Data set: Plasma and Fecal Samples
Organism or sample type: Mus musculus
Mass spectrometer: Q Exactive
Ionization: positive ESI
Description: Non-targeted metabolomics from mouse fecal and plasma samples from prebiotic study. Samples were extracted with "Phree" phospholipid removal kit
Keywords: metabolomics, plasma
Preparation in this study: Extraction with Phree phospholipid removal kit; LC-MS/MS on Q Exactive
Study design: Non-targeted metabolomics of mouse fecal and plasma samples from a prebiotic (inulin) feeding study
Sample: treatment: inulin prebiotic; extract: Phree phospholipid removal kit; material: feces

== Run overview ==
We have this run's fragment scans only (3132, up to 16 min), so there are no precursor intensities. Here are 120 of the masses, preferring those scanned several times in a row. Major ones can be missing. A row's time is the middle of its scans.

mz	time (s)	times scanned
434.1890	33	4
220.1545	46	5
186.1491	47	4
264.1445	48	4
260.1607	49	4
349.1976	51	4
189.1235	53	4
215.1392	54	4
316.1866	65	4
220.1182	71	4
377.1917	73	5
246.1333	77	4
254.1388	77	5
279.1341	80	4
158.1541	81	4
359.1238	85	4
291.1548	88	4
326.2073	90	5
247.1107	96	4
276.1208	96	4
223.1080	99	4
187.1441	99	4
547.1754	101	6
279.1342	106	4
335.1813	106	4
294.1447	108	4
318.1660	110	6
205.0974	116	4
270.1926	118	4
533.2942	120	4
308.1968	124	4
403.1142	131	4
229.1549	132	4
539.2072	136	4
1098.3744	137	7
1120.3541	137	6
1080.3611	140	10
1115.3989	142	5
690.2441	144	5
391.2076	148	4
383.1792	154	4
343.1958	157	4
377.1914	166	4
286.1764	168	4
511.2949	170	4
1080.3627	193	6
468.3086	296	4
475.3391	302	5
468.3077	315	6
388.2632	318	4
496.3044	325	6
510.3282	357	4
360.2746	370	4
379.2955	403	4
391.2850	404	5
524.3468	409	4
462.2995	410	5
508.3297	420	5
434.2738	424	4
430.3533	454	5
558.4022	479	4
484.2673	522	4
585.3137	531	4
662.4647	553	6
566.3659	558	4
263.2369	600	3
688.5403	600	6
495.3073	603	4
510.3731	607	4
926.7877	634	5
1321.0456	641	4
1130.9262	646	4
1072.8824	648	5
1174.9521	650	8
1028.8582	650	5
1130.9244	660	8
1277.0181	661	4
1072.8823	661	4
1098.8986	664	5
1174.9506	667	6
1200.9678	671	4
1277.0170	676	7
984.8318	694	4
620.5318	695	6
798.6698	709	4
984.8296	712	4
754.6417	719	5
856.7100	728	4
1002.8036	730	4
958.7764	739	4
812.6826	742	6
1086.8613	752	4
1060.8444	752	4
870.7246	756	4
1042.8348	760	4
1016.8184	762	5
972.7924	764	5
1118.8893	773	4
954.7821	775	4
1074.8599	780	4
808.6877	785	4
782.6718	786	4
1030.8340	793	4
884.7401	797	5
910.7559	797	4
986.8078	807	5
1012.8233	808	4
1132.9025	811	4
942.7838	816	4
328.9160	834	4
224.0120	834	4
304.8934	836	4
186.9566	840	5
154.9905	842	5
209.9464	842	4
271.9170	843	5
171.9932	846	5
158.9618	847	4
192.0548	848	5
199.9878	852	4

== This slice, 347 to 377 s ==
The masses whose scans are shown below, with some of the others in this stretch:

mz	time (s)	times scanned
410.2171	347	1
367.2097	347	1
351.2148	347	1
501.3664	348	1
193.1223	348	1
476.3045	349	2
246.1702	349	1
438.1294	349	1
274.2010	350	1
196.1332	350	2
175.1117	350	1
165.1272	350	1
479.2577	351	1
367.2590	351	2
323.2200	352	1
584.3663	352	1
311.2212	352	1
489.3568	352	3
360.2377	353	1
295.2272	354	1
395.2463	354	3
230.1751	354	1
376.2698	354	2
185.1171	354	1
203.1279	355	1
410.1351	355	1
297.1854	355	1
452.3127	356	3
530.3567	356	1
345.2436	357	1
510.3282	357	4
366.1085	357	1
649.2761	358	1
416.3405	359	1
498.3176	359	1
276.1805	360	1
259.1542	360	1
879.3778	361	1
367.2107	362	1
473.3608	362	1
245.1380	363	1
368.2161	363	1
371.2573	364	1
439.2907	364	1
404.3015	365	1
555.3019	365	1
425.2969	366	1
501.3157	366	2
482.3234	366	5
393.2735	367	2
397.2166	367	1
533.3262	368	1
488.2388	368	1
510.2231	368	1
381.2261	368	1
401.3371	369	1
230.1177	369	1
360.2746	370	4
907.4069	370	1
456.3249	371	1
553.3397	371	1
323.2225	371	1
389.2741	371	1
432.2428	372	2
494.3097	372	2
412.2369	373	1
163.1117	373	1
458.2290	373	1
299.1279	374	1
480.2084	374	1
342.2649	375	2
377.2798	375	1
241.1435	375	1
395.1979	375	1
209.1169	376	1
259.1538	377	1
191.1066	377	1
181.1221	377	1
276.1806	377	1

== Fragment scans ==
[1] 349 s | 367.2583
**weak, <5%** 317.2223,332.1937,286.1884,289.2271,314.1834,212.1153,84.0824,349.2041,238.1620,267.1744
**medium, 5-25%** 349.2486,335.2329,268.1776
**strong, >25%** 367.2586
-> Likely formula C20H34N2O4 ([M+H]+, ion C20H35N2O4+). Confidence 0.72.
Ranked candidates for C20H34N2O4 [M+H]+:
  0.23 CCCCCCC1CCC2(NC(=O)NC2=O)C1CCCCCCC(=O)O
  0.03 COC(=O)C=CCCCCC1CNC(=O)N1CCC(O)C1CCCCC1
  0.74 none of these
Peaks:
  m/z 267.1744 C19H23O+
  m/z 268.1776 C14H24N2O3+•
  m/z 289.2271 C18H29N2O+ (loss of C2H6O3)
  m/z 317.2223 C19H29N2O2+
  m/z 335.2329 C19H31N2O3+ (loss of CH4O)
  m/z 349.2486 C20H33N2O3+ (loss of H2O)
  m/z 367.2586 precursor

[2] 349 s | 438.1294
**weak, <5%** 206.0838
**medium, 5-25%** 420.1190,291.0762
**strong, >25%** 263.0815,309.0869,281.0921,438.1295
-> Likely formula C22H19N3O7 ([M+H]+, ion C22H20N3O7+). Confidence 0.95. Class: Carboxylic acids and derivatives.
Ranked candidates for C22H19N3O7 [M+H]+:
  0.21 O=C(O)CCC(NC(=O)c1cc2c([nH]c3ccccc32)c(-c2ccc(CO)o2)n1)C(=O)O (in silico)
  0.79 none of these
Peaks:
  m/z 263.0815 C16H11N2O2+ (loss of C6H9NO5)
  m/z 281.0921 C16H13N2O3+ (loss of C6H7NO4)
  m/z 291.0762 C17H11N2O3+ (loss of C5H9NO4)
  m/z 309.0869 C17H13N2O4+ (loss of C5H7NO3)
  m/z 420.1190 C22H18N3O6+ (loss of H2O)
  m/z 438.1295 precursor

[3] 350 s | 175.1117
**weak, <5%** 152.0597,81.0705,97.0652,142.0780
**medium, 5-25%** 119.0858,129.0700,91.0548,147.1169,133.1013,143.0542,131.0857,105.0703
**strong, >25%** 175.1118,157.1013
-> The ion is C12H15O+. Possibly formed in the source. Confidence 1.00.
Peaks:
  m/z 81.0705 C6H9+ (loss of C6H6O)
  m/z 91.0548 C7H7+ (loss of C5H8O)
  m/z 97.0652 C6H9O+ (loss of C6H6)
  m/z 105.0703 C8H9+ (loss of C4H6O)
  m/z 119.0858 C9H11+ (loss of C3H4O)
  m/z 129.0700 C10H9+ (loss of C2H6O)
  m/z 131.0857 C10H11+ (loss of C2H4O)
  m/z 133.1013 C10H13+ (loss of C2H2O)
  m/z 147.1169 C11H15+ (loss of CO)
  m/z 157.1013 C12H13+ (loss of H2O)
  m/z 175.1118 precursor

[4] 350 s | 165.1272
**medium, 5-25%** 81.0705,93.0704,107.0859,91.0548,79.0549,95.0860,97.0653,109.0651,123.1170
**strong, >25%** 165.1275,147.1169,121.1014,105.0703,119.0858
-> The ion is C11H17O+. Confidence 1.00. Class: Organooxygen compounds. Possibly formed in the source.
Peaks:
  m/z 79.0549 C6H7+ (loss of C5H10O)
  m/z 81.0705 C6H9+ (loss of C5H8O)
  m/z 91.0548 C7H7+ (loss of C4H10O)
  m/z 93.0704 C7H9+ (loss of C4H8O)
  m/z 95.0860 C7H11+ (loss of C4H6O)
  m/z 97.0653 C6H9O+ (loss of C5H8)
  m/z 105.0703 C8H9+ (loss of C3H8O)
  m/z 107.0859 C8H11+ (loss of C3H6O)
  m/z 109.0651 C7H9O+ (loss of C4H8)
  m/z 119.0858 C9H11+ (loss of C2H6O)
  m/z 121.1014 C9H13+ (loss of C2H4O)
  m/z 123.1170 C9H15+ (loss of C2H2O)
  m/z 147.1169 C11H15+ (loss of H2O)
  m/z 165.1275 precursor

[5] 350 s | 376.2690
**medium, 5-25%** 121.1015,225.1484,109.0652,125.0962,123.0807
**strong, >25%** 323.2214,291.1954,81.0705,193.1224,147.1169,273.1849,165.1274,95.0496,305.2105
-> Likely formula C19H34O6 ([M+NH4]+, ion C19H38NO6+). Confidence 0.98.
Peaks:
  m/z 81.0705 C6H9+
  m/z 95.0496 C6H7O+
  m/z 109.0652 C7H9O+
  m/z 121.1015 C9H13+
  m/z 123.0807 C8H11O+
  m/z 125.0962 C8H13O+
  m/z 147.1169 C11H15+
  m/z 165.1274 C11H17O+
  m/z 193.1224 C12H17O2+
  m/z 273.1849 C18H25O2+
  m/z 291.1954 C18H27O3+
  m/z 305.2105 C19H29O3+
  m/z 323.2214 C19H31O4+ (loss of 2 H2O + NH3)

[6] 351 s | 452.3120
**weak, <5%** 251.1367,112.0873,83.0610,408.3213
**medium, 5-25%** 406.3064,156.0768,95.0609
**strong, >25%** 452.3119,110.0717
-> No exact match. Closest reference: FA 14:1 amide of histidine ([M+H]+ 364.2595), shifted by +88.0524 (+C4H8O2). So [M+H]+ of C24H41N3O5. The link is tentative.
Peaks:
  m/z 83.0610 C4H7N2+
  m/z 95.0609 C5H7N2+
  m/z 110.0717 C5H8N3+
  m/z 156.0768 C6H10N3O2+
  m/z 406.3064 C23H40N3O3+ (loss of CH2O2)
  m/z 452.3119 precursor

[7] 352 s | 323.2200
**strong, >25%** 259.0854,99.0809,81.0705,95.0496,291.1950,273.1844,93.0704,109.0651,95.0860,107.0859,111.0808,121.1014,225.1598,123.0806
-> The ion is C19H31O4+. Confidence 1.00.
Peaks:
  m/z 81.0705 C6H9+
  m/z 93.0704 C7H9+
  m/z 95.0496 C6H7O+
  m/z 95.0860 C7H11+
  m/z 99.0809 C6H11O+
  m/z 107.0859 C8H11+
  m/z 109.0651 C7H9O+
  m/z 111.0808 C7H11O+
  m/z 121.1014 C9H13+
  m/z 123.0806 C8H11O+
  m/z 273.1844 C18H25O2+
  m/z 291.1950 C18H27O3+ (loss of CH4O)

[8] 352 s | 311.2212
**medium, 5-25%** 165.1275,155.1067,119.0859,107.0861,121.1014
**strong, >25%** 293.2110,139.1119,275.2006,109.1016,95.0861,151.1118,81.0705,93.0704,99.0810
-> The ion is C18H31O4+. Confidence 1.00. Class: Fatty Acyls.
Peaks:
  m/z 81.0705 C6H9+
  m/z 93.0704 C7H9+
  m/z 95.0861 C7H11+
  m/z 99.0810 C6H11O+
  m/z 107.0861 C8H11+
  m/z 109.1016 C8H13+
  m/z 119.0859 C9H11+ (loss of C9H20O4)
  m/z 121.1014 C9H13+ (loss of C9H18O4)
  m/z 139.1119 C9H15O+ (loss of C9H16O3)
  m/z 151.1118 C10H15O+ (loss of C8H16O3)
  m/z 155.1067 C9H15O2+ (loss of C9H16O2)
  m/z 165.1275 C11H17O+ (loss of C7H14O3)
  m/z 275.2006 C18H27O2+ (loss of 2 H2O)
  m/z 293.2110 C18H29O3+ (loss of H2O)

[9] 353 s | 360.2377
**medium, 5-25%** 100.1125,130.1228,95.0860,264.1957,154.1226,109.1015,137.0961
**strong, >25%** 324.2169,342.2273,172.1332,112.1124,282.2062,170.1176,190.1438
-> Likely formula C18H33NO6 ([M+H]+, ion C18H34NO6+). Confidence 0.98.
Peaks:
  m/z 95.0860 C7H11+
  m/z 100.1125 C6H14N+
  m/z 109.1015 C8H13+
  m/z 112.1124 C7H14N+
  m/z 130.1228 C7H16NO+
  m/z 137.0961 C9H13O+
  m/z 154.1226 C9H16NO+
  m/z 170.1176 C9H16NO2+ (loss of C9H18O4)
  m/z 172.1332 C9H18NO2+ (loss of C9H16O4)
  m/z 190.1438 C9H20NO3+ (loss of C9H14O3)
  m/z 264.1957 C16H26NO2+
  m/z 282.2062 C16H28NO3+ (loss of C2H6O3)
  m/z 324.2169 C18H30NO4+ (loss of 2 H2O)
  m/z 342.2273 C18H32NO5+ (loss of H2O)

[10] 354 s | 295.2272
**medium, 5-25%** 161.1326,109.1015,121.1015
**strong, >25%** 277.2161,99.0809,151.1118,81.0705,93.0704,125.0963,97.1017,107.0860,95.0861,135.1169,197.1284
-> The ion is C18H31O3+. Confidence 1.00.
Peaks:
  m/z 81.0705 C6H9+
  m/z 93.0704 C7H9+
  m/z 95.0861 C7H11+
  m/z 97.1017 C7H13+ (loss of C11H18O3)
  m/z 99.0809 C6H11O+ (loss of C12H20O2)
  m/z 107.0860 C8H11+ (loss of C10H20O3)
  m/z 109.1015 C8H13+ (loss of C10H18O3)
  m/z 121.1015 C9H13+ (loss of C9H18O3)
  m/z 125.0963 C8H13O+ (loss of C10H18O2)
  m/z 135.1169 C10H15+ (loss of C8H16O3)
  m/z 151.1118 C10H15O+ (loss of C8H16O2)
  m/z 161.1326 C12H17+ (loss of C6H14O3)
  m/z 277.2161 C18H29O2+ (loss of H2O)

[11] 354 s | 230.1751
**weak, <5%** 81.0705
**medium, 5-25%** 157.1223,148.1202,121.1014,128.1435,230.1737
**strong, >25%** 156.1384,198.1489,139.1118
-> Likely formula C12H23NO3 ([M+H]+, ion C12H24NO3+). Confidence 0.96.
Ranked candidates for C12H23NO3 [M+H]+:
  0.13 methyl 9-acetamidononanoate, COC(=O)CCCCCCCCNC(C)=O
  0.11 9-(propanoylamino)nonanoic acid, CCC(=O)NCCCCCCCCC(=O)O
  0.76 none of these
Peaks:
  m/z 81.0705 C6H9+ (loss of C6H15NO3)
  m/z 121.1014 C9H13+
  m/z 128.1435 C8H18N+ (loss of C4H6O3)
  m/z 139.1118 C9H15O+ (loss of C3H9NO2)
  m/z 156.1384 C9H18NO+ (loss of C3H6O2)
  m/z 157.1223 C9H17O2+ (loss of C3H7NO)
  m/z 198.1489 C11H20NO2+ (loss of CH4O)
  m/z 230.1737 precursor

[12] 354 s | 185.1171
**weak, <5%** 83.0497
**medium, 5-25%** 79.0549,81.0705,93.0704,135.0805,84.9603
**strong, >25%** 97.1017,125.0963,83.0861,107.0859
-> The ion is C10H17O3+. Confidence 1.00.
Peaks:
  m/z 79.0549 C6H7+ (loss of C4H10O3)
  m/z 81.0705 C6H9+ (loss of C4H8O3)
  m/z 83.0497 C5H7O+ (loss of C5H10O2)
  m/z 83.0861 C6H11+ (loss of C4H6O3)
  m/z 93.0704 C7H9+ (loss of C3H8O3)
  m/z 97.1017 C7H13+ (loss of C3H4O3)
  m/z 107.0859 C8H11+ (loss of C2H6O3)
  m/z 125.0963 C8H13O+ (loss of C2H4O2)
  m/z 135.0805 C9H11O+

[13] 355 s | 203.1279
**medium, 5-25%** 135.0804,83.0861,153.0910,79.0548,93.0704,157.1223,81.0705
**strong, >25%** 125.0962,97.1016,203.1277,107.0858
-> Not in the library, but it fragments like Azelaic acid (O=C(O)CCCCCCCC(=O)O) offset by +14.0157 = +CH2. That gives C10H18O4 ([M+H]+). Most simply one more CH2 (methylated form or homolog), position undetermined. The link is tentative.
Peaks:
  m/z 79.0548 C6H7+
  m/z 81.0705 C6H9+ (loss of C4H10O4)
  m/z 83.0861 C6H11+ (loss of C4H8O4)
  m/z 93.0704 C7H9+
  m/z 97.1016 C7H13+ (loss of C3H6O4)
  m/z 107.0858 C8H11+
  m/z 125.0962 C8H13O+ (loss of C2H6O3)
  m/z 135.0804 C9H11O+
  m/z 153.0910 C9H13O2+
  m/z 157.1223 C9H17O2+ (loss of CH2O2)
  m/z 203.1277 precursor

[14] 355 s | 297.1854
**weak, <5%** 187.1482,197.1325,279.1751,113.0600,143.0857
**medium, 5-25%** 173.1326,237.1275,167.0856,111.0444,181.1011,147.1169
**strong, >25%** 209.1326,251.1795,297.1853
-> Likely formula C20H24O2 ([M+H]+, ion C20H25O2+). Confidence 0.94.
Ranked candidates for C20H24O2 [M+H]+:
  0.44 CC(C)c1ccc2c(c1)CCC1C3=C(CCC21C)C(=O)OC3
  0.56 none of these
Peaks:
  m/z 111.0444 C6H7O2+ (loss of C14H18)
  m/z 113.0600 C6H9O2+ (loss of C14H16)
  m/z 143.0857 C11H11+ (loss of C9H14O2)
  m/z 147.1169 C11H15+ (loss of C9H10O2)
  m/z 167.0856 C13H11+ (loss of C7H14O2)
  m/z 173.1326 C13H17+ (loss of C7H8O2)
  m/z 181.1011 C14H13+ (loss of C6H12O2)
  m/z 187.1482 C14H19+ (loss of C6H6O2)
  m/z 197.1325 C15H17+ (loss of C5H8O2)
  m/z 209.1326 C16H17+ (loss of C4H8O2)
  m/z 237.1275 C17H17O+ (loss of C3H8O)
  m/z 251.1795 C19H23+ (loss of CH2O2)
  m/z 279.1751 C20H23O+ (loss of H2O)
  m/z 297.1853 precursor

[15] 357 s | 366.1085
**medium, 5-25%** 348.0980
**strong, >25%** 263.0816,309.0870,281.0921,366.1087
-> Likely formula C19H15N3O5 ([M+H]+, ion C19H16N3O5+). Confidence 0.98.
Ranked candidates for C19H15N3O5 [M+H]+:
  0.18 O=C(O)CNC(=O)c1cc2c([nH]c3ccccc32)c(-c2ccc(CO)o2)n1 (in silico)
  0.82 none of these
Peaks:
  m/z 263.0816 C16H11N2O2+ (loss of C3H5NO3)
  m/z 281.0921 C16H13N2O3+ (loss of C3H3NO2)
  m/z 309.0870 C17H13N2O4+ (loss of C2H3NO)
  m/z 348.0980 C19H14N3O4+ (loss of H2O)
  m/z 366.1087 precursor

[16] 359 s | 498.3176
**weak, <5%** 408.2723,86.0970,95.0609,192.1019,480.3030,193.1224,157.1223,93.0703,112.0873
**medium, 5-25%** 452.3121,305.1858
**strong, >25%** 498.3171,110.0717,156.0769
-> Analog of C14:0 N-Acyl Histidine (CCCCCCCCCCCCCC(=O)NC(Cc1c[nH]cn1)C(=O)O); mass difference +132.0423, +C5H8O4. Formula C25H43N3O7, [M+H]+. The link is tentative.
Peaks:
  m/z 95.0609 C5H7N2+
  m/z 110.0717 C5H8N3+
  m/z 156.0769 C6H10N3O2+
  m/z 452.3121 C24H42N3O5+ (loss of CH2O2)
  m/z 498.3171 precursor

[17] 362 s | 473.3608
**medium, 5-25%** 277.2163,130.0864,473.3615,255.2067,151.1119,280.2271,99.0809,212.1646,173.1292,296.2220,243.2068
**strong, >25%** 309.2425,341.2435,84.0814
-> Fragments with one fitting formula: 151.1119 C10H15O+, 130.0864 C6H12NO2+, 99.0809 C6H11O+, 84.0814 C5H10N+. Often a marker: 84.0814 (lysine or pipecolate immonium); isomers are possible. No formula scored well. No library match.

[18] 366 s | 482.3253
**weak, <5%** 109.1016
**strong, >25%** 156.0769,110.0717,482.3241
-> Fragments with one fitting formula: 156.0769 C6H10N3O2+, 110.0717 C5H8N3+. Often a marker: 110.0717 (histidine immonium); isomers are possible. No formula scored well. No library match.

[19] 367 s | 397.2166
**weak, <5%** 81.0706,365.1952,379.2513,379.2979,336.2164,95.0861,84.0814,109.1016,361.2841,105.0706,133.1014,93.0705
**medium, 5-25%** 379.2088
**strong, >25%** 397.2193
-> Fragments with one fitting formula: 133.1014 C10H13+, 109.1016 C8H13+, 105.0706 C8H9+, 95.0861 C7H11+, 93.0705 C7H9+, 84.0814 C5H10N+, 81.0706 C6H9+. Often a marker: 84.0814 (lysine or pipecolate immonium); isomers are possible. Candidate ion formulas, none certain: C16H33N2O9+, score 0.21. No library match.

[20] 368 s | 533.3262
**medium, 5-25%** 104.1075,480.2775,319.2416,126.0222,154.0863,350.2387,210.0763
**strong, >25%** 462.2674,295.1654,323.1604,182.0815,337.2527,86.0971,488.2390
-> [M+NH4]+ of C26H45NO7S; probably Taurocholic acid, CC(CCC(=O)NCCS(=O)(=O)O)C1CCC2C3C(O)CC4CC(O)CCC4(C)C3CC(O)C12C or a near isomer. Confidence 0.75. Class: Steroids and steroid derivatives.
Ranked candidates for C26H45NO7S [M+NH4]+:
  0.10 Taurocholic acid, CC(CCC(=O)NCCS(=O)(=O)O)C1CCC2C3C(O)CC4CC(O)CCC4(C)C3CC(O)C12C
  0.09 CC(CCC(=O)NCCS(=O)(=O)O)C1CCC2C3(O)CCC4CC(O)CCC4(C)C3CC(O)C12C
  0.81 none of these
Peaks:
  m/z 86.0971 C5H12N+
  m/z 104.1075 C5H14NO+
  m/z 126.0222 C2H8NO3S+
  m/z 154.0863 C8H12NO2+
  m/z 182.0815 C9H12NO3+
  m/z 210.0763 C10H12NO4+
  m/z 295.1654 C15H23N2O4+
  m/z 350.2387 C20H34N2OS+•
  m/z 462.2674 C26H40NO4S+
  m/z 480.2775 C26H42NO5S+ (loss of 2 H2O + NH3)

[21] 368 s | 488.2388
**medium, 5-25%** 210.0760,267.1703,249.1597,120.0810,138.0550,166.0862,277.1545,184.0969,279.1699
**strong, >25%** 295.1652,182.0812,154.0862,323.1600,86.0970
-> Candidate ion formulas, none certain: C25H34N3O7+, score 0.81. If right, neutral C25H33N3O7, [M+H]+. If C25H34N3O7+: peaks explained: 323.1600 C16H23N2O5+, 295.1652 C15H23N2O4+, 279.1699 C15H23N2O3+, 277.1545 C15H21N2O3+, 267.1703 C14H23N2O3+, 249.1597 C14H21N2O2+, 210.0760 C10H12NO4+, 184.0969 C9H14NO3+, 182.0812 C9H12NO3+, 166.0862 C9H12NO2+, 154.0862 C8H12NO2+, 138.0550 C7H8NO2+, 120.0810 C8H10N+, 86.0970 C5H12N+. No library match.

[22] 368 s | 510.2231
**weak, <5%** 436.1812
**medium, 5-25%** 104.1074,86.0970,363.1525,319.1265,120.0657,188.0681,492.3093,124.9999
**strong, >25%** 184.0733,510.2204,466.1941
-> Fragments with one fitting formula: 120.0657 C4H10NO3+, 104.1074 C5H14NO+, 86.0970 C5H12N+. Often a marker: 104.1074 (choline); isomers are possible. No formula scored well. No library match.

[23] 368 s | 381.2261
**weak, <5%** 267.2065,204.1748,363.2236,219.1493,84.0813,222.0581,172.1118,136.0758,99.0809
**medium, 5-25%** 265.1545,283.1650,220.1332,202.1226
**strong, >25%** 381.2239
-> Fragments with one fitting formula: 172.1118 C12H14N+, 136.0758 C8H10NO+, 99.0809 C6H11O+, 84.0813 C5H10N+. No formula scored well. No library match.

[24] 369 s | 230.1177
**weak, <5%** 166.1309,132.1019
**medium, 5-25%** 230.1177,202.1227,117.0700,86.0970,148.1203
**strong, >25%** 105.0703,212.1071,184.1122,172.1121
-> Likely formula C14H15NO2 ([M+H]+, ion C14H16NO2+). Confidence 0.98.
Peaks:
  m/z 105.0703 C8H9+ (loss of C6H7NO2)
  m/z 117.0700 C9H9+ (loss of C5H7NO2)
  m/z 172.1121 C12H14N+ (loss of C2H2O2)
  m/z 184.1122 C13H14N+ (loss of CH2O2)
  m/z 202.1227 C13H16NO+ (loss of CO)
  m/z 212.1071 C14H14NO+ (loss of H2O)
  m/z 230.1177 precursor

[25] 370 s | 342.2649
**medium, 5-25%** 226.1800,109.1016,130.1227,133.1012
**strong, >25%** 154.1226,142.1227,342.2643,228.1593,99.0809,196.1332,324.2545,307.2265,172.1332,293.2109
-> Tentative composition C19H36NO4+. Confidence 0.69.
Peaks:
  m/z 99.0809 C6H11O+
  m/z 109.1016 C8H13+
  m/z 130.1227 C7H16NO+
  m/z 133.1012 C10H13+
  m/z 142.1227 C8H16NO+
  m/z 154.1226 C9H16NO+ (loss of C10H20O3)
  m/z 172.1332 C9H18NO2+ (loss of C10H18O2)
  m/z 196.1332 C11H18NO2+ (loss of C8H18O2)
  m/z 226.1800 C13H24NO2+ (loss of C6H12O2)
  m/z 228.1593 C12H22NO3+ (loss of C7H14O)
  m/z 293.2109 C18H29O3+
  m/z 307.2265 C19H31O3+ (loss of H2O + NH3)
  m/z 324.2545 C19H34NO3+ (loss of H2O)
  m/z 342.2643 precursor

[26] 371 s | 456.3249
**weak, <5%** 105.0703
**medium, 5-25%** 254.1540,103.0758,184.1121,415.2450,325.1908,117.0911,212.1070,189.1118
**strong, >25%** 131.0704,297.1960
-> Fragments with one fitting formula: 131.0704 C6H11O3+, 117.0911 C6H13O2+, 103.0758 C5H11O2+. No formula scored well. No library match.

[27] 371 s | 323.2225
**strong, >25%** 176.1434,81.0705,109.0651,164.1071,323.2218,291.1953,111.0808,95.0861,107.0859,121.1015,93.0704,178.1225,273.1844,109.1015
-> Fragments with one fitting formula: 121.1015 C9H13+, 111.0808 C7H11O+, 109.1015 C8H13+, 109.0651 C7H9O+, 107.0859 C8H11+, 95.0861 C7H11+, 93.0704 C7H9+, 81.0705 C6H9+. No formula scored well. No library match.

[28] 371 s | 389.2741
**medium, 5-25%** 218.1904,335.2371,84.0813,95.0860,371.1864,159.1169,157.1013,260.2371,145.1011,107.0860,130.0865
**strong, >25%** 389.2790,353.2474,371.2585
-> Fragments with one fitting formula: 159.1169 C12H15+, 157.1013 C12H13+, 145.1011 C11H13+, 130.0865 C6H12NO2+, 107.0860 C8H11+, 95.0860 C7H11+, 84.0813 C5H10N+. Often a marker: 84.0813 (lysine or pipecolate immonium); isomers are possible. No formula scored well. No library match.

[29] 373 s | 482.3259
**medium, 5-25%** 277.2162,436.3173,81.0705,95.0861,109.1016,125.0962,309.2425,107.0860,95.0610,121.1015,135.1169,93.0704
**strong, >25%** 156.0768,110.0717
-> Fragments with one fitting formula: 156.0768 C6H10N3O2+, 135.1169 C10H15+, 125.0962 C8H13O+, 121.1015 C9H13+, 110.0717 C5H8N3+, 109.1016 C8H13+, 107.0860 C8H11+, 95.0861 C7H11+, 95.0610 C5H7N2+, 93.0704 C7H9+, 81.0705 C6H9+. Often a marker: 110.0717 (histidine immonium); isomers are possible. No formula scored well. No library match.

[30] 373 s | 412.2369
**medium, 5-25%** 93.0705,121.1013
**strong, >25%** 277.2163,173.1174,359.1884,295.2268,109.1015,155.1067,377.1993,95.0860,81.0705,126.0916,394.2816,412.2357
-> The ion is C18H38NO7S+. Confidence 0.92.
Peaks:
  m/z 81.0705 C6H9+
  m/z 93.0705 C7H9+
  m/z 95.0860 C7H11+
  m/z 109.1015 C8H13+
  m/z 121.1013 C9H13+
  m/z 155.1067 C9H15O2+
  m/z 173.1174 C9H17O3+
  m/z 359.1884 C18H31O5S+ (loss of 2 H2O + NH3)
  m/z 377.1993 C18H33O6S+ (loss of H2O + NH3)
  m/z 412.2357 precursor

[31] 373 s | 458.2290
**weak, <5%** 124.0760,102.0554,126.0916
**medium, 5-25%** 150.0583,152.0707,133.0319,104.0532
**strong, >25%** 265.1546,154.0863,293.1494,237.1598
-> Candidate ion formulas, none certain: C24H32N3O6+, score 0.85. If right, neutral C24H31N3O6, [M+H]+. If C24H32N3O6+: peaks explained: 293.1494 C15H21N2O4+, 265.1546 C14H21N2O3+, 237.1598 C13H21N2O2+, 154.0863 C8H12NO2+, 152.0707 C8H10NO2+, 126.0916 C7H12NO+, 124.0760 C7H10NO+, 102.0554 C4H8NO2+. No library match.

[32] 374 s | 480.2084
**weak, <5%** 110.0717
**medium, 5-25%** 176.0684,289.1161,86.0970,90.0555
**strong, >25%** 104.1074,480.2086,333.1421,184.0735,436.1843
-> Fragments with one fitting formula: 104.1074 C5H14NO+, 90.0555 C3H8NO2+, 86.0970 C5H12N+. Often a marker: 104.1074 (choline); isomers are possible. No formula scored well. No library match.

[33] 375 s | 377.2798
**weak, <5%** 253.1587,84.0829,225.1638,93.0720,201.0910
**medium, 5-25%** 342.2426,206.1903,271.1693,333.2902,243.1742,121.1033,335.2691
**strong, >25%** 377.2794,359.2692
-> Likely formula C22H36N2O3 ([M+H]+, ion C22H37N2O3+). Confidence 0.72.
Peaks:
  m/z 201.0910 C13H13O2+
  m/z 206.1903 C14H24N+ (loss of C8H13NO3)
  m/z 243.1742 C17H23O+ (loss of C5H14N2O2)
  m/z 333.2902 C21H37N2O+ (loss of CO2)
  m/z 335.2691 C20H35N2O2+ (loss of C2H2O)
  m/z 342.2426 C22H32NO2+ (loss of H2O + NH3)
  m/z 359.2692 C22H35N2O2+ (loss of H2O)
  m/z 377.2794 precursor

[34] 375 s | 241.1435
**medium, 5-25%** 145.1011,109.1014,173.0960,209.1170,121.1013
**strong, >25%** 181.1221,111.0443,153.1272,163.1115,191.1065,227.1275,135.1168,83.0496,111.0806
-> Likely formula C13H20O4 ([M+H]+, ion C13H21O4+). Confidence 0.72.
Ranked candidates for C13H20O4 [M+H]+:
  0.09 methyl 7-(3-hydroxy-5-oxocyclopenten-1-yl)heptanoate, COC(=O)CCCCCCC1=CC(O)CC1=O
  0.09 methyl 7-(2,5-dioxocyclopentyl)heptanoate, COC(=O)CCCCCCC1C(=O)CCC1=O
  0.04 methyl 7-(2-methyl-5-oxo-2H-furan-4-yl)heptanoate, COC(=O)CCCCCCC1=CC(C)OC1=O
  0.04 methyl 7-(4-hydroxy-5-oxocyclopenten-1-yl)heptanoate, COC(=O)CCCCCCC1=CCC(O)C1=O
  0.74 none of these
Peaks:
  m/z 83.0496 C5H7O+ (loss of C8H14O3)
  m/z 109.1014 C8H13+ (loss of C5H8O4)
  m/z 111.0443 C6H7O2+ (loss of C7H14O2)
  m/z 111.0806 C7H11O+ (loss of C6H10O3)
  m/z 121.1013 C9H13+ (loss of C4H8O4)
  m/z 135.1168 C10H15+ (loss of C3H6O4)
  m/z 145.1011 C11H13+
  m/z 153.1272 C10H17O+ (loss of C3H4O3)
  m/z 163.1115 C11H15O+ (loss of C2H6O3)
  m/z 173.0960 C12H13O+
  m/z 181.1221 C11H17O2+ (loss of C2H4O2)
  m/z 191.1065 C12H15O2+
  m/z 209.1170 C12H17O3+ (loss of CH4O)
  m/z 227.1275 C12H19O4+ (loss of CH2)

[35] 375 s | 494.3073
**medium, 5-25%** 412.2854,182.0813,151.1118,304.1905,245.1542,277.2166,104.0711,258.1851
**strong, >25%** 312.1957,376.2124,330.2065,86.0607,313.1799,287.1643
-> Fragments with one fitting formula: 151.1118 C10H15O+, 104.0711 C4H10NO2+, 86.0607 C4H8NO+. No formula scored well. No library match.

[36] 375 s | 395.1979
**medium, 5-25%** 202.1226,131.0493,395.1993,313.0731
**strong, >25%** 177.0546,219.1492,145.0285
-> Likely formula C23H26N2O4 ([M+H]+, ion C23H27N2O4+). Confidence 0.99. Class: Cinnamic acids and derivatives.
Ranked candidates for C23H26N2O4 [M+H]+:
  0.09 COc1cc(C=CC(=O)N(CCCCN)C(=O)C=Cc2ccccc2)ccc1O (in silico)
  0.05 COc1cc(C=CC(O)=NCCCCNC(=O)C=Cc2ccccc2)ccc1O (in silico)
  0.86 none of these
Peaks:
  m/z 131.0493 C9H7O+
  m/z 145.0285 C9H5O2+
  m/z 177.0546 C10H9O3+
  m/z 202.1226 C13H16NO+ (loss of C10H11NO3)
  m/z 219.1492 C13H19N2O+ (loss of C10H8O3)
  m/z 395.1993 precursor

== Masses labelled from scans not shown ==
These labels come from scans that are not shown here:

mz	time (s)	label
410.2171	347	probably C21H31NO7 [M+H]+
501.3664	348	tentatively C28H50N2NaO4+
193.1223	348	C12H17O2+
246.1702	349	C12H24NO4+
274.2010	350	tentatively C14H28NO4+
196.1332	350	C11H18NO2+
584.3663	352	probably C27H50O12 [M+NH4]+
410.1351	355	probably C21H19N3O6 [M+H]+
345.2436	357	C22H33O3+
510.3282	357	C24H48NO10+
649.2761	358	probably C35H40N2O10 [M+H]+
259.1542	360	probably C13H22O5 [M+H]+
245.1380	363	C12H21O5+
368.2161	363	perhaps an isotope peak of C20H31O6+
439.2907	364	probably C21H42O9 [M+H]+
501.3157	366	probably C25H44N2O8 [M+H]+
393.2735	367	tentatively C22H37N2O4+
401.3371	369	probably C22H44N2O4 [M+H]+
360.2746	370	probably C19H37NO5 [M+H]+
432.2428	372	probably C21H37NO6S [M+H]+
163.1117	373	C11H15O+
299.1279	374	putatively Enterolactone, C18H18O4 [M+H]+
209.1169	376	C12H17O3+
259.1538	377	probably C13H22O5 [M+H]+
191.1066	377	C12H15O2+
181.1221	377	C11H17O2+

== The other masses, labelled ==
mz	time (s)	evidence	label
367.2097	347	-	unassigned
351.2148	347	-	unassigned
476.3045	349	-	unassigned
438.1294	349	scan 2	probably C22H19N3O7 [M+H]+
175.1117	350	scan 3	C12H15O+
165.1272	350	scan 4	C11H17O+
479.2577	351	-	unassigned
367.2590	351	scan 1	probably C20H34N2O4 [M+H]+
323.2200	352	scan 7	C19H31O4+
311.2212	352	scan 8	C18H31O4+
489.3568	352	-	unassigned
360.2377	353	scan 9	probably C18H33NO6 [M+H]+
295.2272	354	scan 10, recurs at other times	C18H31O3+ (perhaps background, or a peak's tail)
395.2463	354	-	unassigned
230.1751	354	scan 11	probably C12H23NO3 [M+H]+
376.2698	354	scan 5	probably C19H34O6 [M+NH4]+
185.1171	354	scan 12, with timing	probably [M+H-H2O]+ of the molecule that gives 203.1279 (C10H18O4)
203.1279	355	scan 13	probably C10H18O4 [M+H]+
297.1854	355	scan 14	probably C20H24O2 [M+H]+
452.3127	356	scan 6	probably C24H41N3O5 [M+H]+
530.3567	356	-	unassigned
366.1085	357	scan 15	probably C19H15N3O5 [M+H]+
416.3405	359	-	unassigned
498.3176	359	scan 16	probably C25H43N3O7 [M+H]+
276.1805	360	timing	probably [M+NH4]+ of the molecule that gives 259.1542 (C13H22O5)
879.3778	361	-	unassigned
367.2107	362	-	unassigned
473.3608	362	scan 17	unassigned
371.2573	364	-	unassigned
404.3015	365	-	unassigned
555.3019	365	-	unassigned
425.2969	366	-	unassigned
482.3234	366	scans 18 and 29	unassigned
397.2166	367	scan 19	unassigned
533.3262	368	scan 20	likely Taurocholic acid or an isomer, C26H45NO7S [M+NH4]+
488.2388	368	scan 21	unassigned
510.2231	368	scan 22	unassigned
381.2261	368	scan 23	unassigned
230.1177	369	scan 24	probably C14H15NO2 [M+H]+
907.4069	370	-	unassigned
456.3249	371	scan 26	unassigned
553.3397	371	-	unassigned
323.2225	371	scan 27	unassigned
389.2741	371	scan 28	unassigned
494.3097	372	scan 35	unassigned
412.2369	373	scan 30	C18H38NO7S+
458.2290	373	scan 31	unassigned
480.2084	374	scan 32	unassigned
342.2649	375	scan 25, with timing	probably [M+H-H2O]+ of the molecule that gives 360.2746 (C19H37NO5)
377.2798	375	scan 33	probably C22H36N2O3 [M+H]+
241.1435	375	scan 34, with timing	probably [M+H-H2O]+ of the molecule that gives 259.1538 (C13H22O5)
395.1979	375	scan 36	probably C23H26N2O4 [M+H]+
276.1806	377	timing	probably [M+NH4]+ of the molecule that gives 259.1538 (C13H22O5)

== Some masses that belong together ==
- At 355 s, 2 masses probably come from one molecule, C10H18O4: 203.1279 [M+H]+ and 185.1171 [M+H-H2O]+.
- At 360 s, 2 masses probably come from one molecule, C13H22O5: 259.1542 [M+H]+ and 276.1805 [M+NH4]+.
- At 370 s, 2 masses probably come from one molecule, C19H37NO5: 360.2746 [M+H]+ and 342.2649 [M+H-H2O]+.
- At 377 s, 3 masses probably come from one molecule, C13H22O5: 259.1538 [M+H]+, 276.1806 [M+NH4]+ and 241.1435 [M+H-H2O]+.